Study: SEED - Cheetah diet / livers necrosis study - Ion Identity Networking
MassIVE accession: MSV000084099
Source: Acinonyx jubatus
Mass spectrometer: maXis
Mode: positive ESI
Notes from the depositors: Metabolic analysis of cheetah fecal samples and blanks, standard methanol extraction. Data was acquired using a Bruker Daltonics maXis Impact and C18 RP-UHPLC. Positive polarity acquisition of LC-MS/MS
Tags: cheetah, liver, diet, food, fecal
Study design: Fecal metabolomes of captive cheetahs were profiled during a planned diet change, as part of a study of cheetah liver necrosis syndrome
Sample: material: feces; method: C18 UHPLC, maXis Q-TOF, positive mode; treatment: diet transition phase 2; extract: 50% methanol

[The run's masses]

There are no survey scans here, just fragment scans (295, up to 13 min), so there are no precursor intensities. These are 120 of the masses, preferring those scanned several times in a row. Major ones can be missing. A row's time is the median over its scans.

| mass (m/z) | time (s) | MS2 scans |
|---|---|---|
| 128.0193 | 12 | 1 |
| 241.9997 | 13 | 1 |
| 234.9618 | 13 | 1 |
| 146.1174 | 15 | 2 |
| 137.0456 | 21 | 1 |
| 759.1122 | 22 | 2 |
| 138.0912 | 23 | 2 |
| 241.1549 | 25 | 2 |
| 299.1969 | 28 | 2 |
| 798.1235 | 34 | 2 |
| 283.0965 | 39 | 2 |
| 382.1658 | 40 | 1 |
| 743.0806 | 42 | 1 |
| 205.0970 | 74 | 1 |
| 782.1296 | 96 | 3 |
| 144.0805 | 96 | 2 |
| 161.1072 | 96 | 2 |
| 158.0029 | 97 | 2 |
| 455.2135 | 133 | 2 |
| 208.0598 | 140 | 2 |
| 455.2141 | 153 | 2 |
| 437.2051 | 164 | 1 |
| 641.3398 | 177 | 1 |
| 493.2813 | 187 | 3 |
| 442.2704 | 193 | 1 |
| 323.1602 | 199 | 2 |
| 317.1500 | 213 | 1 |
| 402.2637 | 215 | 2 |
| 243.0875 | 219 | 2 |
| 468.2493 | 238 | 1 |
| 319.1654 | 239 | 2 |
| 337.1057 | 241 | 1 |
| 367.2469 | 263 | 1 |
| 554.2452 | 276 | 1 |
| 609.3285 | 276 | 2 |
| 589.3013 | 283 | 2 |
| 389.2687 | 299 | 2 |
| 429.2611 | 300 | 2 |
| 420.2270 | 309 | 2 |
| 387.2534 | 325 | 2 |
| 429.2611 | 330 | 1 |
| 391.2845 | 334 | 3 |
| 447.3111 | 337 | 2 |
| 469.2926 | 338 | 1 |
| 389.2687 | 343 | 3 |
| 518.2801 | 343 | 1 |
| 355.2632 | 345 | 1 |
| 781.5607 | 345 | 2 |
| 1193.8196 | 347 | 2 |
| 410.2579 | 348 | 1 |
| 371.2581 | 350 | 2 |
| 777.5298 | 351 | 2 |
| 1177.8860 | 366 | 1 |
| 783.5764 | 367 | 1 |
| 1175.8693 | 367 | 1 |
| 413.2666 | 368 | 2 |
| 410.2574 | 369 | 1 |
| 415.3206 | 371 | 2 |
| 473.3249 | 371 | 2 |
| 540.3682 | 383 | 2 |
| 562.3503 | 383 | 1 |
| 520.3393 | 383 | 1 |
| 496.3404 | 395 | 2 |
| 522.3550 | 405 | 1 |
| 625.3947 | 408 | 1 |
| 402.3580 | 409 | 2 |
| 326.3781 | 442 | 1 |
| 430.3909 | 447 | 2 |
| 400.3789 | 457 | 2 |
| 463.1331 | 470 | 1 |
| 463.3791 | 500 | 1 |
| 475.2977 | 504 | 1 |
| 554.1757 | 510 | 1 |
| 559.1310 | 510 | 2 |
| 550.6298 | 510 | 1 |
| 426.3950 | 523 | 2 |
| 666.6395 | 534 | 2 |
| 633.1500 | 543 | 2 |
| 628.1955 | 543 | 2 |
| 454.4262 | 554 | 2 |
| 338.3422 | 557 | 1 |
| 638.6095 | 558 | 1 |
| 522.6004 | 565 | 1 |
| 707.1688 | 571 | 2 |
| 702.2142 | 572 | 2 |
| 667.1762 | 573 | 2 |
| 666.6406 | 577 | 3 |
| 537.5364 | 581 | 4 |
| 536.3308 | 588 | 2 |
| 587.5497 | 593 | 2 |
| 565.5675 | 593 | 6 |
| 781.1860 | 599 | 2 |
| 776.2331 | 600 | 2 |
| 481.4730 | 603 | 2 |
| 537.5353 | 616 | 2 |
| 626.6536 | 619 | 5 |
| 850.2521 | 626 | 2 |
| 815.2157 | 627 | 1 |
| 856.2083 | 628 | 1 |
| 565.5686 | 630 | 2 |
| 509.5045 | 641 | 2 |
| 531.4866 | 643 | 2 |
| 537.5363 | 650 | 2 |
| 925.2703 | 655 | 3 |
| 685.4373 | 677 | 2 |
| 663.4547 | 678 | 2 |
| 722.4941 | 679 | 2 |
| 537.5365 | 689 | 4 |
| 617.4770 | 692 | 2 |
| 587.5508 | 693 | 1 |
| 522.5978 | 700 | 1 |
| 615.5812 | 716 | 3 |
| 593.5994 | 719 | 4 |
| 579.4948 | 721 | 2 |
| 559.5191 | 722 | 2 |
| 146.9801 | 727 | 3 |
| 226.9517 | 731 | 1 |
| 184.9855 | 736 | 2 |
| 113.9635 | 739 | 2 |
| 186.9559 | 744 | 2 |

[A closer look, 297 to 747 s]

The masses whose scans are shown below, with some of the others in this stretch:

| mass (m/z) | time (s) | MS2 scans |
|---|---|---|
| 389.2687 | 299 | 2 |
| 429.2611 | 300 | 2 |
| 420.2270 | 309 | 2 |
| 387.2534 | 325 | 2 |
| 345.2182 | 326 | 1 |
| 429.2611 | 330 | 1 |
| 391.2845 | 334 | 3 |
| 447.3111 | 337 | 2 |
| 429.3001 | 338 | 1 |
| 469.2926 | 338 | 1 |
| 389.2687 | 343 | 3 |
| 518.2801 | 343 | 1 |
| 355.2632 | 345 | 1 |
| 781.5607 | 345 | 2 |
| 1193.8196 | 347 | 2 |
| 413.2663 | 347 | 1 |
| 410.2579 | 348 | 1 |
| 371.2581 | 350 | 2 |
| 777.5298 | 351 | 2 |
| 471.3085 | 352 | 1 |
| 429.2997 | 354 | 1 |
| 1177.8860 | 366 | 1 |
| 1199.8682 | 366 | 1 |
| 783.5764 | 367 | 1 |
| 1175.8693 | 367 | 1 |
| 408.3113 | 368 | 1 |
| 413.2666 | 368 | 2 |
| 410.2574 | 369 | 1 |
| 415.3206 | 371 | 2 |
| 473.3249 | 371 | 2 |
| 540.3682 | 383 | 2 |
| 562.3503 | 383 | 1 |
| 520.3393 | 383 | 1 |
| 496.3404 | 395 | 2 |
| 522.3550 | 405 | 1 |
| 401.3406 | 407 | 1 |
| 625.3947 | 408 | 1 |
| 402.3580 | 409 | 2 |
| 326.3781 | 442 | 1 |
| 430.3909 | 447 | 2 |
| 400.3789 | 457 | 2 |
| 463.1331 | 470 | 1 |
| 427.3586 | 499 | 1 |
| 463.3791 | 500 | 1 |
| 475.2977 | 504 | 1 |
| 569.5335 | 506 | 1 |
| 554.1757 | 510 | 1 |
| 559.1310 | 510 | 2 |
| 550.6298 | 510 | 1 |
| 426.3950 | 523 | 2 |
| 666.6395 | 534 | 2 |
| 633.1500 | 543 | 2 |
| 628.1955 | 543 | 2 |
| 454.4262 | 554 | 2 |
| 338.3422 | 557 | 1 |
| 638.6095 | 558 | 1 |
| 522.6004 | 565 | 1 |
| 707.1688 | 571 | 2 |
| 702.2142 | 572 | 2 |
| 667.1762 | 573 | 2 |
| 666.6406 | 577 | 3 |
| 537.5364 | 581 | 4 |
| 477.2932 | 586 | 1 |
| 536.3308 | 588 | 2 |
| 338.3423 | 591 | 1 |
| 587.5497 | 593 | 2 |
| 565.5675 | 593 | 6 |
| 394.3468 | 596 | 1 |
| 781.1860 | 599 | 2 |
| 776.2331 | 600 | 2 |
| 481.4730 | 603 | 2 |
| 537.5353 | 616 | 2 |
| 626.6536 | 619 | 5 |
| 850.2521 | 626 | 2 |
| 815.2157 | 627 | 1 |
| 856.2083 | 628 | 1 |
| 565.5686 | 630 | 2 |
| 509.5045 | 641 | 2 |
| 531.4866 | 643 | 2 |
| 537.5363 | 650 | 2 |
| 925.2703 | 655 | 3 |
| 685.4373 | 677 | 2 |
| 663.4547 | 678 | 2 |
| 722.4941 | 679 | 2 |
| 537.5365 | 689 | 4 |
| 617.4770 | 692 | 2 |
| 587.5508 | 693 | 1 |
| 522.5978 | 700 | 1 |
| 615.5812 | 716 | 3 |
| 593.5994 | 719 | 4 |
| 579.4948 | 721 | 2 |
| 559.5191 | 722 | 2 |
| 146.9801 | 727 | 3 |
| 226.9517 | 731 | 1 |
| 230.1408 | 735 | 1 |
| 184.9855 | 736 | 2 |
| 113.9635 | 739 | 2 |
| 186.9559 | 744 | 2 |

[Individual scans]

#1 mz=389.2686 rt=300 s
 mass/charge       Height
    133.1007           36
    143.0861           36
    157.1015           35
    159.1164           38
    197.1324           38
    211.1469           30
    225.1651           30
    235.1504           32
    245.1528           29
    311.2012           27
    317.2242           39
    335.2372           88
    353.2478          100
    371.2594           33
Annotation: [M+H-H2O]+ of C24H38O5, probably 7-Ketodeoxycholic acid, CC(CCC(=O)O)C1CCC2C3C(=O)CC4CC(O)CCC4(C)C3CC(O)C12C. Confidence 0.73. Class: Steroids and steroid derivatives.
Candidates, with the chance of each: 7-Ketodeoxycholic acid, CC(CCC(=O)O)C1CCC2C3C(=O)CC4CC(O)CCC4(C)C3CC(O)C12C as [M+H-H2O]+: 0.73; 9(11),(5beta)-Cholenic acid-3alpha-ol-12-one, CC(CCC(=O)O)C1CCC2C3CCC4CC(O)CCC4(C)C3=CC(=O)C12C as [M+H]+: 0.04; not listed: 0.23
Fragment ions: 133.1007: C10H13+; 143.0861: C11H11+; 157.1015: C12H13+; 159.1164: C12H15+; 197.1324: C15H17+; 245.1528: C16H21O2+; 311.2012: C21H27O2+; 335.2372: C24H31O+ (loss of 3 H2O); 353.2478: C24H33O2+ (loss of 2 H2O); 371.2594: C24H35O3+ (loss of H2O)

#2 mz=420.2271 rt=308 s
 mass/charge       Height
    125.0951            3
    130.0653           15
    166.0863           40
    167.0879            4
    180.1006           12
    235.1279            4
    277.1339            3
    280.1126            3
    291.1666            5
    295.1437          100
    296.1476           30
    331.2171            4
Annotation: Tentative composition C25H30N3O3+. Confidence 0.61.
Fragment ions: 130.0653: C9H8N+; 166.0863: C9H12NO2+; 295.1437: C18H19N2O2+

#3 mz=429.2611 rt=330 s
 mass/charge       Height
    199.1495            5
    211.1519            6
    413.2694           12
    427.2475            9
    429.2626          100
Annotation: Tentative composition C24H38NaO5+. A better scan would help confirm this.

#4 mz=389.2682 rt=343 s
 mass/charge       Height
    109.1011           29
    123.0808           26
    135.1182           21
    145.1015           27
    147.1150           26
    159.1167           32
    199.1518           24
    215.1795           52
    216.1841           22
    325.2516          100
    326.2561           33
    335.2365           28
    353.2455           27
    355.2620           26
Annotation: [M+H]+ of C24H36O4; a weak lead is 3,12-Diketocholanic acid, CC(CCC(=O)O)C1CCC2C3CCC4CC(=O)CCC4(C)C3CC(=O)C12C or something close to it. Confidence 0.51. Class: Steroids and steroid derivatives.
Candidates for C24H36O4 [M+H]+, with the chance of each: 3,12-Diketocholanic acid, CC(CCC(=O)O)C1CCC2C3CCC4CC(=O)CCC4(C)C3CC(=O)C12C: 0.40; 7,12-Dioxo-5beta-cholan-24-oic acid, CC(CCC(=O)O)C1CCC2C3C(=O)CC4CCCCC4(C)C3CC(=O)C12C: 0.04; not listed: 0.56
Fragment ions: 109.1011: C8H13+; 123.0808: C8H11O+; 145.1015: C11H13+; 159.1167: C12H15+; 215.1795: C16H23+; 325.2516: C23H33O+ (loss of CH2O2 + H2O); 335.2365: C24H31O+ (loss of 3 H2O)

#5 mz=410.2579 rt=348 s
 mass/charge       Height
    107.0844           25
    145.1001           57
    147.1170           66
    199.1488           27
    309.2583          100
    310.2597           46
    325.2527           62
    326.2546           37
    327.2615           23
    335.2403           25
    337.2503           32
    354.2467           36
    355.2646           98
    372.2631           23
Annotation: By mass alone: 147.1170 C11H15+.

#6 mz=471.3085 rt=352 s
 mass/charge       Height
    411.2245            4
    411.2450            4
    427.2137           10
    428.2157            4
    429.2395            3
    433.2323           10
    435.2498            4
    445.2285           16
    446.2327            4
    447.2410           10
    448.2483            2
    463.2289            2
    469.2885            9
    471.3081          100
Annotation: Tentative composition C27H44NaO5+. Another ion of the same compound would help confirm this.

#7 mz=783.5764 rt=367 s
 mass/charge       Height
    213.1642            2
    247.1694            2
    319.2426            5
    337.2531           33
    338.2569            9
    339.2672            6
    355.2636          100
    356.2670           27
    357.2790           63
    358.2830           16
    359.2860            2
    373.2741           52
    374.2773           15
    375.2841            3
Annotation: [M+H]+ of C48H78O8; a weak lead is CC(CCC(=O)O)C1CCC2C3C(O)CC4CC(OC(=O)CCC(C)C5CCC6C7C(O)CC8CC(O)CCC8(C)C7CC(O)C56C)CCC4(C)C3CCC12C or something close to it. Confidence 0.51.
Candidates for C48H78O8 [M+H]+, with the chance of each: CC(CCC(=O)O)C1CCC2C3C(O)CC4CC(OC(=O)CCC(C)C5CCC6C7C(O)CC8CC(O)CCC8(C)C7CC(O)C56C)CCC4(C)C3CCC12C: 0.38; CC(CCC(=O)OC1CCC2(C)C(C1)CC(O)C1C2CC(O)C2(C)C(C(C)CCC(=O)O)CCC12)C1CCC2C3CCC4CC(O)CCC4(C)C3CC(O)C12C: 0.10; CC(CCC(=O)OC1CCC2(C)C(C1)CC(O)C1C2CC(O)C2(C)C(C(C)CCC(=O)O)CCC12)C1CCC2C3C(O)CC4CC(O)CCC4(C)C3CCC12C: 0.07; not listed: 0.45
Fragment ions: 319.2426: C24H31+; 337.2531: C24H33O+; 339.2672: C24H35O+; 355.2636: C24H35O2+; 357.2790: C24H37O2+; 373.2741: C24H37O3+

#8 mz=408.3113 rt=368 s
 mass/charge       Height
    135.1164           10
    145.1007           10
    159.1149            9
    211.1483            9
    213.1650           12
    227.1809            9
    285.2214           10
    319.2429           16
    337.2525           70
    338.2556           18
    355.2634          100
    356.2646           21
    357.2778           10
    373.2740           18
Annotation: [M+NH4]+ of C24H38O4; a weak lead is 7alpha-hydroxy-3-oxo-5beta-cholan-24-oate, CC(CCC(=O)O)C1CCC2C3C(O)CC4CC(=O)CCC4(C)C3CCC12C or something close to it. Confidence 0.67. Class: Steroids and steroid derivatives.
Candidates for C24H38O4 [M+NH4]+, with the chance of each: 7alpha-hydroxy-3-oxo-5beta-cholan-24-oate, CC(CCC(=O)O)C1CCC2C3C(O)CC4CC(=O)CCC4(C)C3CCC12C: 0.41; 12alpha-hydroxy-3-oxo-5beta-cholan-24-oate, CC(CCC(=O)O)C1CCC2C3CCC4CC(=O)CCC4(C)C3CC(O)C12C: 0.24; 3beta-Hydroxy-11-oxo-5beta-cholan-24-oic Acid, CC(CCC(=O)O)C1CCC2C3CCC4CC(O)CCC4(C)C3C(=O)CC12C: 0.06; CC(CCC(=O)O)C1CCC2C3CC(=O)C4CC(O)CCC4(C)C3CCC12C: 0.05; not listed: 0.24
Fragment ions: 135.1164: C10H15+; 145.1007: C11H13+; 211.1483: C16H19+; 319.2429: C24H31+; 337.2525: C24H33O+; 355.2634: C24H35O2+ (loss of 2 H2O + NH3); 373.2740: C24H37O3+ (loss of H2O + NH3)

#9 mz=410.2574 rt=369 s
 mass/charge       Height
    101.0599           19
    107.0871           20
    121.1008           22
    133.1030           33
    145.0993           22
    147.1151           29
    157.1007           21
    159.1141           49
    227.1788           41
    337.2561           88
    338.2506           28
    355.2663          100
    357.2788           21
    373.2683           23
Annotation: By mass alone: 157.1007 C12H13+, 121.1008 C9H13+, 101.0599 C5H9O2+.

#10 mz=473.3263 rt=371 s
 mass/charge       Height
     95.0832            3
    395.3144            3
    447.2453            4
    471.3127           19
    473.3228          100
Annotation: Tentative composition C27H46NaO5+. A better scan would help confirm this.

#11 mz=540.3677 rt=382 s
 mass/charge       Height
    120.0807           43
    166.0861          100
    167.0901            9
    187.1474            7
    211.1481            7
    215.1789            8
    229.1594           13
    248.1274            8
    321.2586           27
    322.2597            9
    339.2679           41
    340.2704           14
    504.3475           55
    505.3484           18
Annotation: C33H49NO5, seen as [M+H]+. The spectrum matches Phe-DCA, CC(CCC(=O)NC(Cc1ccccc1)C(=O)O)C1CCC2C3CCC4CC(O)CCC4(C)C3CC(O)C12C (MSI level 2). The spectrum does not separate it from Phenylalanine conjugated chenodeoxycholic acid (CC(CCC(=O)NC(Cc1ccccc1)C(=O)O)C1CCC2C3C(O)CC4CC(O)CCC4(C)C3CCC12C).
Fragment ions: 120.0807: C8H10N+; 166.0861: C9H12NO2+; 187.1474: C14H19+; 211.1481: C16H19+; 215.1789: C16H23+; 229.1594: C16H21O+; 248.1274: C14H18NO3+; 321.2586: C24H33+; 339.2679: C24H35O+; 504.3475: C33H46NO3+ (loss of 2 H2O)

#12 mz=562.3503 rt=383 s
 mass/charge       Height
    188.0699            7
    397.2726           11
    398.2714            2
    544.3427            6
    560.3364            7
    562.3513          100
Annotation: Appears at about the same time as scan 11, and the two masses fit one molecule, C33H49NO5, as [M+H]+ there and [M+Na]+ here. [M+Na]+ of C33H49NO5; probably Phe-DCA, CC(CCC(=O)NC(Cc1ccccc1)C(=O)O)C1CCC2C3CCC4CC(O)CCC4(C)C3CC(O)C12C or a near isomer. Confidence 0.87. Class: Steroids and steroid derivatives.
Candidates for C33H49NO5 [M+Na]+, with the chance of each: Phe-DCA, CC(CCC(=O)NC(Cc1ccccc1)C(=O)O)C1CCC2C3CCC4CC(O)CCC4(C)C3CC(O)C12C: 0.14; CC(CCC(=O)NC(Cc1ccccc1)C(=O)O)C1CCC2C3C(O)CC4CCCCC4(C)C3CC(O)C12C (in silico): 0.03; not listed: 0.83
Fragment ions: 188.0699: C11H10NO2+; 562.3513: precursor

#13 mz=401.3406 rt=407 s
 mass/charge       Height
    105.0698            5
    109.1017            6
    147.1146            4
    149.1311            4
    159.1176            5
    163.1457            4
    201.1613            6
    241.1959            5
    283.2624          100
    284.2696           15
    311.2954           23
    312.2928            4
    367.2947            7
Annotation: Tentative composition C27H45O2+. Confidence 0.83.
Candidates for C27H44O2 [M+H]+, with the chance of each: alfacalcidol, C=C1C(=CC=C2CCCC3(C)C2CCC3C(C)CCCC(C)C)CC(O)CC1O: 0.11; CC(=O)OC1CCC2(C)C(=CCC3C2CCC2(C)C(C(C)CC(C)C)CCC32)C1: 0.05; not listed: 0.84
Fragment ions: 105.0698: C8H9+; 109.1017: C8H13+; 159.1176: C12H15+; 241.1959: C18H25+; 283.2624: C18H35O2+; 311.2954: C20H39O2+ (loss of C7H6)

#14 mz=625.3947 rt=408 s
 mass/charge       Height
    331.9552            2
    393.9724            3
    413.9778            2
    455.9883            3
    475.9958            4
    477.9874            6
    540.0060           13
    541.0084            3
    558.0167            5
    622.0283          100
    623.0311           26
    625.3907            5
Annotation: Tentative composition C34H57O10+. The call may need more than this one scan. Much of the strong signal is not assigned to this ion.

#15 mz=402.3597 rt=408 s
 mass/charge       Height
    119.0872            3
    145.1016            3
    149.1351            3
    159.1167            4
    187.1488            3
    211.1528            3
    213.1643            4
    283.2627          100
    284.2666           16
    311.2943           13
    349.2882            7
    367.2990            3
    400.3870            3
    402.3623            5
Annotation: [M]+ of C23H48NO4; a weak lead is 2-hexadecanoyloxyethyl-bis(2-hydroxyethyl)-methylazanium, CCCCCCCCCCCCCCCC(=O)OCC[N+](C)(CCO)CCO or something close to it. Confidence 0.67.
Fragment ions: 283.2627: C18H35O2+; 311.2943: C20H39O2+ (loss of C3H9NO2); 402.3623: precursor

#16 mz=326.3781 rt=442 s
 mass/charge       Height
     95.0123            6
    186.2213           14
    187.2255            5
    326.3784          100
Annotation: [M]+ of C22H48N; a weak lead is Didecyl-dimethylammonium, CCCCCCCCCC[N+](C)(C)CCCCCCCCCC or something close to it. Confidence 0.68. Class: Organonitrogen compounds.
Fragment ions: 186.2213: C12H28N+; 326.3784: precursor

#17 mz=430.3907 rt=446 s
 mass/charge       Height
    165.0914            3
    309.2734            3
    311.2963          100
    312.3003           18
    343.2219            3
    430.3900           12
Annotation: The ion is C25H52NO4+. A better scan would help confirm this.

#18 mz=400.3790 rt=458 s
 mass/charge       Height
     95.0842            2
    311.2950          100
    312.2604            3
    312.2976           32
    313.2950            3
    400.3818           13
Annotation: [M]+ of C24H50NO3; a weak lead is 2-hydroxyethyl-dimethyl-(2-octadecanoyloxyethyl)azanium, CCCCCCCCCCCCCCCCCC(=O)OCC[N+](C)(C)CCO or something close to it. Confidence 0.59.
Fragment ions: 311.2950: C20H39O2+ (loss of C4H11NO); 400.3818: precursor

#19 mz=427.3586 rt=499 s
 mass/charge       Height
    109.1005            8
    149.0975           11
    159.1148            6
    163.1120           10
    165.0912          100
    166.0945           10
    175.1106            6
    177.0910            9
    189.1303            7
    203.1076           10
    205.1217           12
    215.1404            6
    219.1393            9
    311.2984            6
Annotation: Tentative composition C29H47O2+. Confidence 0.76. Class: Prenol lipids. A better scan would help confirm this.
Fragment ions: 109.1005: C8H13+; 163.1120: C11H15O+; 165.0912: C10H13O2+; 177.0910: C11H13O2+; 205.1217: C13H17O2+

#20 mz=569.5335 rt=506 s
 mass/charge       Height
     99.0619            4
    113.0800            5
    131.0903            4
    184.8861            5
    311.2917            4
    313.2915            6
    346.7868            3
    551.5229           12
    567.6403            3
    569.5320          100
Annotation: Reads as inorganic or metal-containing ion. A better scan would help confirm this. Confidence 0.78.

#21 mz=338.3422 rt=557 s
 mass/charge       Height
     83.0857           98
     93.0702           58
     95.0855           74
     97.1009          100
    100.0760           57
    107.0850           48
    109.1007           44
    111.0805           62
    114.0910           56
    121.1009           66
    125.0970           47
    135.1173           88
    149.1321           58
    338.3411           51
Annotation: Ion C22H44NO+, likely [M+H]+ of C22H43NO; structure open. Confidence 0.96. Class: Fatty Acyls.
Fragment ions: 83.0857: C6H11+; 93.0702: C7H9+; 95.0855: C7H11+; 97.1009: C7H13+; 100.0760: C5H10NO+; 107.0850: C8H11+; 109.1007: C8H13+; 111.0805: C7H11O+; 114.0910: C6H12NO+; 121.1009: C9H13+; 125.0970: C8H13O+; 135.1173: C10H15+; 149.1321: C11H17+; 338.3411: precursor

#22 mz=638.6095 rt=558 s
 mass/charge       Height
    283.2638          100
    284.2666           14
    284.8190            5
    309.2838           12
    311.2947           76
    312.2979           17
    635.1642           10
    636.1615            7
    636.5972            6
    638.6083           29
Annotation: Tentative composition C40H80NO4+. Confidence 0.85.
Fragment ions: 283.2638: C18H35O2+; 311.2947: C20H39O2+; 638.6083: precursor

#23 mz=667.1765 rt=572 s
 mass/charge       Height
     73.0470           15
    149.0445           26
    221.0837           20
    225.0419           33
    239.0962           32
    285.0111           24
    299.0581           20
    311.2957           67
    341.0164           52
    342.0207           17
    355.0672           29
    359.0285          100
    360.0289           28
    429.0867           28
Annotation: Reads as siloxane background ion. Confidence 0.95.

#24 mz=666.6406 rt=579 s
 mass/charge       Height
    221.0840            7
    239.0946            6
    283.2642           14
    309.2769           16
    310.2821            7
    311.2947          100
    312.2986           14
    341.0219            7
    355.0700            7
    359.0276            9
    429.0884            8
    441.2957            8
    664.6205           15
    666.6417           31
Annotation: Tentative composition C42H84NO4+. Confidence 0.64.
Fragment ions: 283.2642: C18H35O2+; 311.2947: C20H39O2+; 666.6417: precursor

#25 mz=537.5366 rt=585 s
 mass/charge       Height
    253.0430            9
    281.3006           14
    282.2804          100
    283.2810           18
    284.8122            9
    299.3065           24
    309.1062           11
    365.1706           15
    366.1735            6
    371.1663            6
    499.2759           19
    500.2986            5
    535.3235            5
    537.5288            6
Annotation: The ion is C34H69N2O2+. A better scan would help confirm this.

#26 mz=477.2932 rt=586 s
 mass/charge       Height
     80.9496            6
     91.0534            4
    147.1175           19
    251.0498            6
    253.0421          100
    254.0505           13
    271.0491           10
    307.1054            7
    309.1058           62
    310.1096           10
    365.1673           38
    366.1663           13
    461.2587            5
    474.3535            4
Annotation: By mass alone: 147.1175 C11H15+. Tentative formulas, best first: C30H41N2OS+, score 0.18.

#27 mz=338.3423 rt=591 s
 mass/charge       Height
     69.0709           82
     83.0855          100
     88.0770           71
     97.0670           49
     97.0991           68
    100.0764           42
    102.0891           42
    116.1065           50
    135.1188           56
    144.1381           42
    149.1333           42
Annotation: Tentative composition C22H44NO+.

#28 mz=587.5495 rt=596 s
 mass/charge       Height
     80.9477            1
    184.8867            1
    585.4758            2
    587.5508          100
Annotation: The ion is C36H72N2NaO2+. Another ion of the same compound would help confirm this.

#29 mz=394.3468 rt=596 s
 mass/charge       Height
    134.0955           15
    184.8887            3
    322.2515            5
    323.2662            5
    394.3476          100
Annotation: [M+H]+ of C28H43N; probably DODPA, CC(C)(C)CC(C)(C)c1ccc(Nc2ccc(C(C)(C)CC(C)(C)C)cc2)cc1 or a near isomer. Confidence 0.76. Class: Benzene and substituted derivatives. A better scan would help confirm this.
Candidates for C28H43N [M+H]+, with the chance of each: DODPA, CC(C)(C)CC(C)(C)c1ccc(Nc2ccc(C(C)(C)CC(C)(C)C)cc2)cc1: 0.43; CCCCCC(C)(C)c1ccc(Nc2ccc(C(C)(C)CCCCC)cc2)cc1: 0.12; CCC(C)(C)C(C)(C)c1ccc(Nc2ccc(C(C)(C)C(C)(C)CC)cc2)cc1: 0.04; CCCC(C)C(C)(C)c1ccc(Nc2ccc(C(C)(C)C(C)CCC)cc2)cc1: 0.03; not listed: 0.38
Fragment ions: 134.0955: C9H12N+; 322.2515: C23H32N+ (loss of C5H12); 394.3476: precursor

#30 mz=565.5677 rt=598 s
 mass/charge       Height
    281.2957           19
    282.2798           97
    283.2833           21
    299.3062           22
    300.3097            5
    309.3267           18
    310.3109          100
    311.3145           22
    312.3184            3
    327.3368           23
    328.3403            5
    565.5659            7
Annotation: [M+H]+ of C36H72N2O2; probably N-[2-(hexadecanoylamino)ethyl]octadecanamide, CCCCCCCCCCCCCCCCCC(=O)NCCNC(=O)CCCCCCCCCCCCCCC or a near isomer. Confidence 0.73. Class: Fatty Acyls.
Fragment ions: 281.2957: C18H37N2+; 282.2798: C18H36NO+; 299.3062: C18H39N2O+; 309.3267: C20H41N2+; 310.3109: C20H40NO+; 327.3368: C20H43N2O+; 565.5659: precursor

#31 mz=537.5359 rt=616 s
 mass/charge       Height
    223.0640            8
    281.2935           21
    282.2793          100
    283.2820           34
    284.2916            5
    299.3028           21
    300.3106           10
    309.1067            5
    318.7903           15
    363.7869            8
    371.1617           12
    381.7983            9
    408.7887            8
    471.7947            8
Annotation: [M+H]+ of C34H68N2O2; a weak lead is N-[2-(hexadecanoylamino)ethyl]hexadecanamide, CCCCCCCCCCCCCCCC(=O)NCCNC(=O)CCCCCCCCCCCCCCC or something close to it.

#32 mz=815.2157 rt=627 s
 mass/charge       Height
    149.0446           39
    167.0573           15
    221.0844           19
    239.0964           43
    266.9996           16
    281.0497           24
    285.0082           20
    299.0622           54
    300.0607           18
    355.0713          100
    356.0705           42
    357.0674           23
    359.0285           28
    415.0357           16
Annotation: By mass alone: 149.0446 C5H9O5+.

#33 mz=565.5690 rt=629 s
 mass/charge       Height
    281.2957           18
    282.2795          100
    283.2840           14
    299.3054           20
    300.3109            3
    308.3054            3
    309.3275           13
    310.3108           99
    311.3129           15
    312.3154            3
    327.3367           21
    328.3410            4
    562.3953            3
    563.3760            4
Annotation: [M+H]+ of C36H72N2O2; probably N-[2-(hexadecanoylamino)ethyl]octadecanamide, CCCCCCCCCCCCCCCCCC(=O)NCCNC(=O)CCCCCCCCCCCCCCC or a near isomer. Confidence 0.73. Class: Fatty Acyls.
Fragment ions: 281.2957: C18H37N2+; 282.2795: C18H36NO+; 299.3054: C18H39N2O+; 309.3275: C20H41N2+; 310.3108: C20H40NO+; 327.3367: C20H43N2O+

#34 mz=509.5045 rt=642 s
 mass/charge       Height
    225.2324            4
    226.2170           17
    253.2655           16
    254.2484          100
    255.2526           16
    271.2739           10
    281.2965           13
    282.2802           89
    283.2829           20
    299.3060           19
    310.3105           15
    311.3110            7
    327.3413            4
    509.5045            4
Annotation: [M+H]+ of C32H64N2O2; a weak lead is N-[2-(tetradecanoylamino)ethyl]hexadecanamide, CCCCCCCCCCCCCCCC(=O)NCCNC(=O)CCCCCCCCCCCCC or something close to it. Confidence 0.50. Class: Fatty Acyls.
Fragment ions: 226.2170: C14H28NO+; 254.2484: C16H32NO+; 271.2739: C16H35N2O+; 282.2802: C18H36NO+; 299.3060: C18H39N2O+; 310.3105: C20H40NO+; 509.5045: precursor

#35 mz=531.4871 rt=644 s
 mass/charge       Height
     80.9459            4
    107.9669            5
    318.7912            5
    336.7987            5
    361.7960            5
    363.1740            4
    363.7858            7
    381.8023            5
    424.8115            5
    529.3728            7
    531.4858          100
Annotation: Comes out with scan 34, and together they fit one molecule, C32H64N2O2, as [M+H]+ there and [M+Na]+ here. The ion is then C32H64N2NaO2+.

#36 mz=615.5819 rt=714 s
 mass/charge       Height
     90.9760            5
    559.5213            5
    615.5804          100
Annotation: Reads as inorganic or metal-containing ion. A better scan would help confirm this. Confidence 0.78.

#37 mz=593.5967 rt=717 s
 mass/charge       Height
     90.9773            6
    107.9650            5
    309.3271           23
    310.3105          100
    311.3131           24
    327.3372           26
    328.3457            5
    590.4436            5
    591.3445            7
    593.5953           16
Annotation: [M+H]+ of C38H76N2O2; probably CCCCCCCCCCCCCCCCCC(=O)NCCNC(=O)CCCCCCCCCCCCCCCCC or a near isomer. Confidence 0.75. Class: Fatty Acyls.
Fragment ions: 309.3271: C20H41N2+; 310.3105: C20H40NO+; 327.3372: C20H43N2O+; 593.5953: precursor

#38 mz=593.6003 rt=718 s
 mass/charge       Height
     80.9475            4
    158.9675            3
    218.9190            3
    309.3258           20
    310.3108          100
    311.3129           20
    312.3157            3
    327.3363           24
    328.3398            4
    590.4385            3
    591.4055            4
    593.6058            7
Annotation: [M+H]+ of C38H76N2O2; probably CCCCCCCCCCCCCCCCCC(=O)NCCNC(=O)CCCCCCCCCCCCCCCCC or a near isomer. Confidence 0.75. Class: Fatty Acyls.
Fragment ions: 309.3258: C20H41N2+; 310.3108: C20H40NO+; 327.3363: C20H43N2O+

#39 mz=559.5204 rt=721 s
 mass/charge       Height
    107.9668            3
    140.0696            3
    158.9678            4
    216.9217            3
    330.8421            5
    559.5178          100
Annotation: Reads as inorganic or metal-containing ion. Confidence 0.80.

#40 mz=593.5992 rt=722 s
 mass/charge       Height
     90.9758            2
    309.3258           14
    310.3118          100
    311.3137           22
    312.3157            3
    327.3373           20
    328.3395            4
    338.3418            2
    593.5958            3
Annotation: The ion is C38H77N2O2+.

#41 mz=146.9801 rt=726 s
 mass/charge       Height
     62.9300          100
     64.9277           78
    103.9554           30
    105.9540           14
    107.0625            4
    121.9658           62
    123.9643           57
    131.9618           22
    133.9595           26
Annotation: Reads as inorganic or metal-containing ion. Confidence 0.80.

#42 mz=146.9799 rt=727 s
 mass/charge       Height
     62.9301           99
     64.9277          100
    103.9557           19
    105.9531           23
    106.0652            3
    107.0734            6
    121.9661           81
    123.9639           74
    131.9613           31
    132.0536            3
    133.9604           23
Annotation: Reads as inorganic or metal-containing ion. Confidence 0.80.

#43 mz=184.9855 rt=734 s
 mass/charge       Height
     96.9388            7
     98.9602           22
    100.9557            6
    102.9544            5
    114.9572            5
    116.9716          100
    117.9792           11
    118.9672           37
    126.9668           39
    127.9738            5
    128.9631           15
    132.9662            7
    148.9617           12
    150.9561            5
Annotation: Reads as inorganic or metal-containing ion. Confidence 0.80.

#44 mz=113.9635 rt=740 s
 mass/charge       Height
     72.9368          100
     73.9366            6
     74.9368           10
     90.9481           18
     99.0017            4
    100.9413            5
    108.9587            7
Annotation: Reads as inorganic or metal-containing ion. Confidence 0.80.

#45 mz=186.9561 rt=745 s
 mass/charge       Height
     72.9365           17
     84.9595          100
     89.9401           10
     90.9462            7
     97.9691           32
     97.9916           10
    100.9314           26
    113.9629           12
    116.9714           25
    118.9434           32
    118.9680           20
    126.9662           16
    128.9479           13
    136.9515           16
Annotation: Reads as inorganic or metal-containing ion. Confidence 0.80.

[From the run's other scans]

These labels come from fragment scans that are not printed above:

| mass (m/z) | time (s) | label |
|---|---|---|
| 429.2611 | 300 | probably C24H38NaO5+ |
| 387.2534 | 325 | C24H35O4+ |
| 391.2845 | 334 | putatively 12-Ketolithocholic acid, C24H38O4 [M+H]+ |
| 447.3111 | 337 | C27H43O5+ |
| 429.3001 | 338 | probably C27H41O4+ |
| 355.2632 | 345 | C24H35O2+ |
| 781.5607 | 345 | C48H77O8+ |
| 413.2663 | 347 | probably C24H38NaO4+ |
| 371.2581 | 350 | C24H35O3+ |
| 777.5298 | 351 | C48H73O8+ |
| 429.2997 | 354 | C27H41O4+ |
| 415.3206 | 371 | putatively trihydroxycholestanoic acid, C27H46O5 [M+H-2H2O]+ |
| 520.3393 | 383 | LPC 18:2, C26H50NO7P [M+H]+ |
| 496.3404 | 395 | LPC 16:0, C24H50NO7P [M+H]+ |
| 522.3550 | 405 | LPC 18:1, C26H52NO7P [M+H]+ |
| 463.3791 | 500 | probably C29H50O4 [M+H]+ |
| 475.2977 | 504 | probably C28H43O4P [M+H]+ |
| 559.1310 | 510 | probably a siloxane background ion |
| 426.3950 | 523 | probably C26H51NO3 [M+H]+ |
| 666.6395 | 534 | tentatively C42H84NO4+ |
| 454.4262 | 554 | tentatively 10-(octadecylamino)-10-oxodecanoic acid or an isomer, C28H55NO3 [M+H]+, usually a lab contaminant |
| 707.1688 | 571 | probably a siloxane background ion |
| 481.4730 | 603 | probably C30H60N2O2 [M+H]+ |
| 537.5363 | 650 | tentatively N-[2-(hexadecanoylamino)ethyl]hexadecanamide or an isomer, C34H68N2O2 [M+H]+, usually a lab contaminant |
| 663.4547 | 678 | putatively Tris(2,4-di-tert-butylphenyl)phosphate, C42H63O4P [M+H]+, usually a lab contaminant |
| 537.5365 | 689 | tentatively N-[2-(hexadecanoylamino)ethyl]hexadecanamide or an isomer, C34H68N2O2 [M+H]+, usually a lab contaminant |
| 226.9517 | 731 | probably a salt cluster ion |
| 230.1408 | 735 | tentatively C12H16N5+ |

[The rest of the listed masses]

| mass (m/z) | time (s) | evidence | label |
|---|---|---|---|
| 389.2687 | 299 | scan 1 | likely 7-Ketodeoxycholic acid, C24H38O5 [M+H-H2O]+ |
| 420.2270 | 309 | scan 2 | tentatively C25H30N3O3+ |
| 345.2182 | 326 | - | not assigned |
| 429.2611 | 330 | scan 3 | tentatively C24H38NaO5+ |
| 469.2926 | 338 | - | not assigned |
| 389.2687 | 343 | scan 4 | tentatively 3,12-Diketocholanic acid or an isomer, C24H36O4 [M+H]+ |
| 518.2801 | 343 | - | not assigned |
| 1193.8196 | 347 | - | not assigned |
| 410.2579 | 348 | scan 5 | not assigned |
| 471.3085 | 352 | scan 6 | tentatively C27H44NaO5+ |
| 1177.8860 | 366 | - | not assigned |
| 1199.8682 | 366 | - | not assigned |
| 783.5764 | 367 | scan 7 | tentatively CC(CCC(=O)O)C1CCC2C3C(O)CC4CC(OC(=O)CCC(C)C5CCC6C7C(O)CC8CC(O)CCC8(C)C7CC(O)C56C)CCC4(C)C3CCC12C or an isomer, C48H78O8 [M+H]+ |
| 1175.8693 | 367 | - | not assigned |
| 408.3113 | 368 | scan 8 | tentatively 7alpha-hydroxy-3-oxo-5beta-cholan-24-oate or an isomer, C24H38O4 [M+NH4]+ |
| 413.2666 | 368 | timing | probably [M+Na]+ of the molecule that gives 408.3113 (tentatively 7alpha-hydroxy-3-oxo-5beta-cholan-24-oate or an isomer) |
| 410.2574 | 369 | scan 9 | not assigned |
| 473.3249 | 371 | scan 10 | tentatively C27H46NaO5+ |
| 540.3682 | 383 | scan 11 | putatively Phe-DCA or an isomer, C33H49NO5 [M+H]+ |
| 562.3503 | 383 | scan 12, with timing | probably [M+Na]+ of the molecule that gives 540.3682 (putatively Phe-DCA or an isomer) |
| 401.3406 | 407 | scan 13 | tentatively C27H45O2+ |
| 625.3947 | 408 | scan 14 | tentatively C34H57O10+ (the spectrum may be mixed) |
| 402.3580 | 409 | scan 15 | tentatively 2-hexadecanoyloxyethyl-bis(2-hydroxyethyl)-methylazanium or an isomer, C23H48NO4 [M]+, usually a lab contaminant |
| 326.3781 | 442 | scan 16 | tentatively Didecyl-dimethylammonium or an isomer, C22H48N [M]+, usually a lab contaminant |
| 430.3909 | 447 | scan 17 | probably C25H52NO4+ |
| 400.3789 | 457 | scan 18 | tentatively 2-hydroxyethyl-dimethyl-(2-octadecanoyloxyethyl)azanium or an isomer, C24H50NO3 [M]+, usually a lab contaminant |
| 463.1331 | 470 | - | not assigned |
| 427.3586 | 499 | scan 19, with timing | probably [M+H-2H2O]+ of the molecule that gives 463.3791 (C29H50O4) |
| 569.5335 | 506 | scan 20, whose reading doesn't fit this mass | not assigned |
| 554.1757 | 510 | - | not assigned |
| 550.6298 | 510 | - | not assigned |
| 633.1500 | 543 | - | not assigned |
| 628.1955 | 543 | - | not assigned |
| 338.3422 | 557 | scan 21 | probably C22H43NO [M+H]+ |
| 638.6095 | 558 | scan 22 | tentatively C40H80NO4+ |
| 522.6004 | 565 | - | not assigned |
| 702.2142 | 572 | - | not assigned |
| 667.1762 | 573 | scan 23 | probably a siloxane background ion |
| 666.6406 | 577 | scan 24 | tentatively C42H84NO4+ |
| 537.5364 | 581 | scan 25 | probably C34H69N2O2+ |
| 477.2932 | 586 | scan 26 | not assigned |
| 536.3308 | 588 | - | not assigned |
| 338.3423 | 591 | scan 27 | tentatively C22H44NO+ |
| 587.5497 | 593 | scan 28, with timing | probably [M+Na]+ of the molecule that gives 565.5675 (likely N-[2-(hexadecanoylamino)ethyl]octadecanamide or an isomer), usually a lab contaminant |
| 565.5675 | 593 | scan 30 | likely N-[2-(hexadecanoylamino)ethyl]octadecanamide or an isomer, C36H72N2O2 [M+H]+, usually a lab contaminant |
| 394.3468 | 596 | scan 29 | likely DODPA or an isomer, C28H43N [M+H]+, usually a lab contaminant |
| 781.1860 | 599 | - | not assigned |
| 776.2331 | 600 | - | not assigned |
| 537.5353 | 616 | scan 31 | tentatively N-[2-(hexadecanoylamino)ethyl]hexadecanamide or an isomer, C34H68N2O2 [M+H]+, usually a lab contaminant |
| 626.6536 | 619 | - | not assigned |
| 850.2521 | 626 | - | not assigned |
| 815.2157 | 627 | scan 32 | not assigned |
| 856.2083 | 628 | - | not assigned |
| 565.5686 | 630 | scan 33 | likely N-[2-(hexadecanoylamino)ethyl]octadecanamide or an isomer, C36H72N2O2 [M+H]+, usually a lab contaminant |
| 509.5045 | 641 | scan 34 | tentatively N-[2-(tetradecanoylamino)ethyl]hexadecanamide or an isomer, C32H64N2O2 [M+H]+, usually a lab contaminant |
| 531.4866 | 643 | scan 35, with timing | probably [M+Na]+ of the molecule that gives 509.5045 (C32H64N2O2), usually a lab contaminant |
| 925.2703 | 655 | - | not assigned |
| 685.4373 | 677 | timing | probably [M+Na]+ of the molecule that gives 663.4547 (putatively Tris(2,4-di-tert-butylphenyl)phosphate), usually a lab contaminant |
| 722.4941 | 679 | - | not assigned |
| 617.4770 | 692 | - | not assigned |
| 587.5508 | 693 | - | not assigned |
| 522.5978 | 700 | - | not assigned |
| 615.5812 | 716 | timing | probably [M+Na]+ of the molecule that gives 593.5994 (C38H76N2O2), usually a lab contaminant |
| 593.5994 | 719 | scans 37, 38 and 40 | likely CCCCCCCCCCCCCCCCCC(=O)NCCNC(=O)CCCCCCCCCCCCCCCCC or an isomer, C38H76N2O2 [M+H]+, usually a lab contaminant |
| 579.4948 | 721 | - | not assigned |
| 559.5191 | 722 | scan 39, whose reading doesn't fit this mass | not assigned |
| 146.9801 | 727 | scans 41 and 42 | probably an inorganic or metal-containing ion |
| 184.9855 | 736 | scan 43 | probably an inorganic or metal-containing ion |
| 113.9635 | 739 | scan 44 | probably an inorganic or metal-containing ion |
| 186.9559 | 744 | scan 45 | probably an inorganic or metal-containing ion |

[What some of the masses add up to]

- At 368 s, 2 masses probably come from one molecule, tentatively 7alpha-hydroxy-3-oxo-5beta-cholan-24-oate or an isomer (C24H38O4): 408.3113 [M+NH4]+ and 413.2666 [M+Na]+.
- At 383 s, 2 masses probably come from one molecule, putatively Phe-DCA or an isomer (C33H49NO5): 540.3682 [M+H]+ and 562.3503 [M+Na]+.
- At 500 s, 2 masses probably come from one molecule, C29H50O4: 463.3791 [M+H]+ and 427.3586 [M+H-2H2O]+.
- At 593 s, 2 masses probably come from one molecule, likely N-[2-(hexadecanoylamino)ethyl]octadecanamide or an isomer (C36H72N2O2), usually a lab contaminant: 565.5675 [M+H]+ and 587.5497 [M+Na]+.
- At 641 s, 2 masses probably come from one molecule, tentatively N-[2-(tetradecanoylamino)ethyl]hexadecanamide or an isomer (C32H64N2O2), usually a lab contaminant: 509.5045 [M+H]+ and 531.4866 [M+Na]+.
- At 678 s, 2 masses probably come from one molecule, putatively Tris(2,4-di-tert-butylphenyl)phosphate (C42H63O4P), usually a lab contaminant: 663.4547 [M+H]+ and 685.4373 [M+Na]+.
- At 719 s, 2 masses probably come from one molecule, likely CCCCCCCCCCCCCCCCCC(=O)NCCNC(=O)CCCCCCCCCCCCCCCCC or an isomer (C38H76N2O2), usually a lab contaminant: 593.5994 [M+H]+ and 615.5812 [M+Na]+.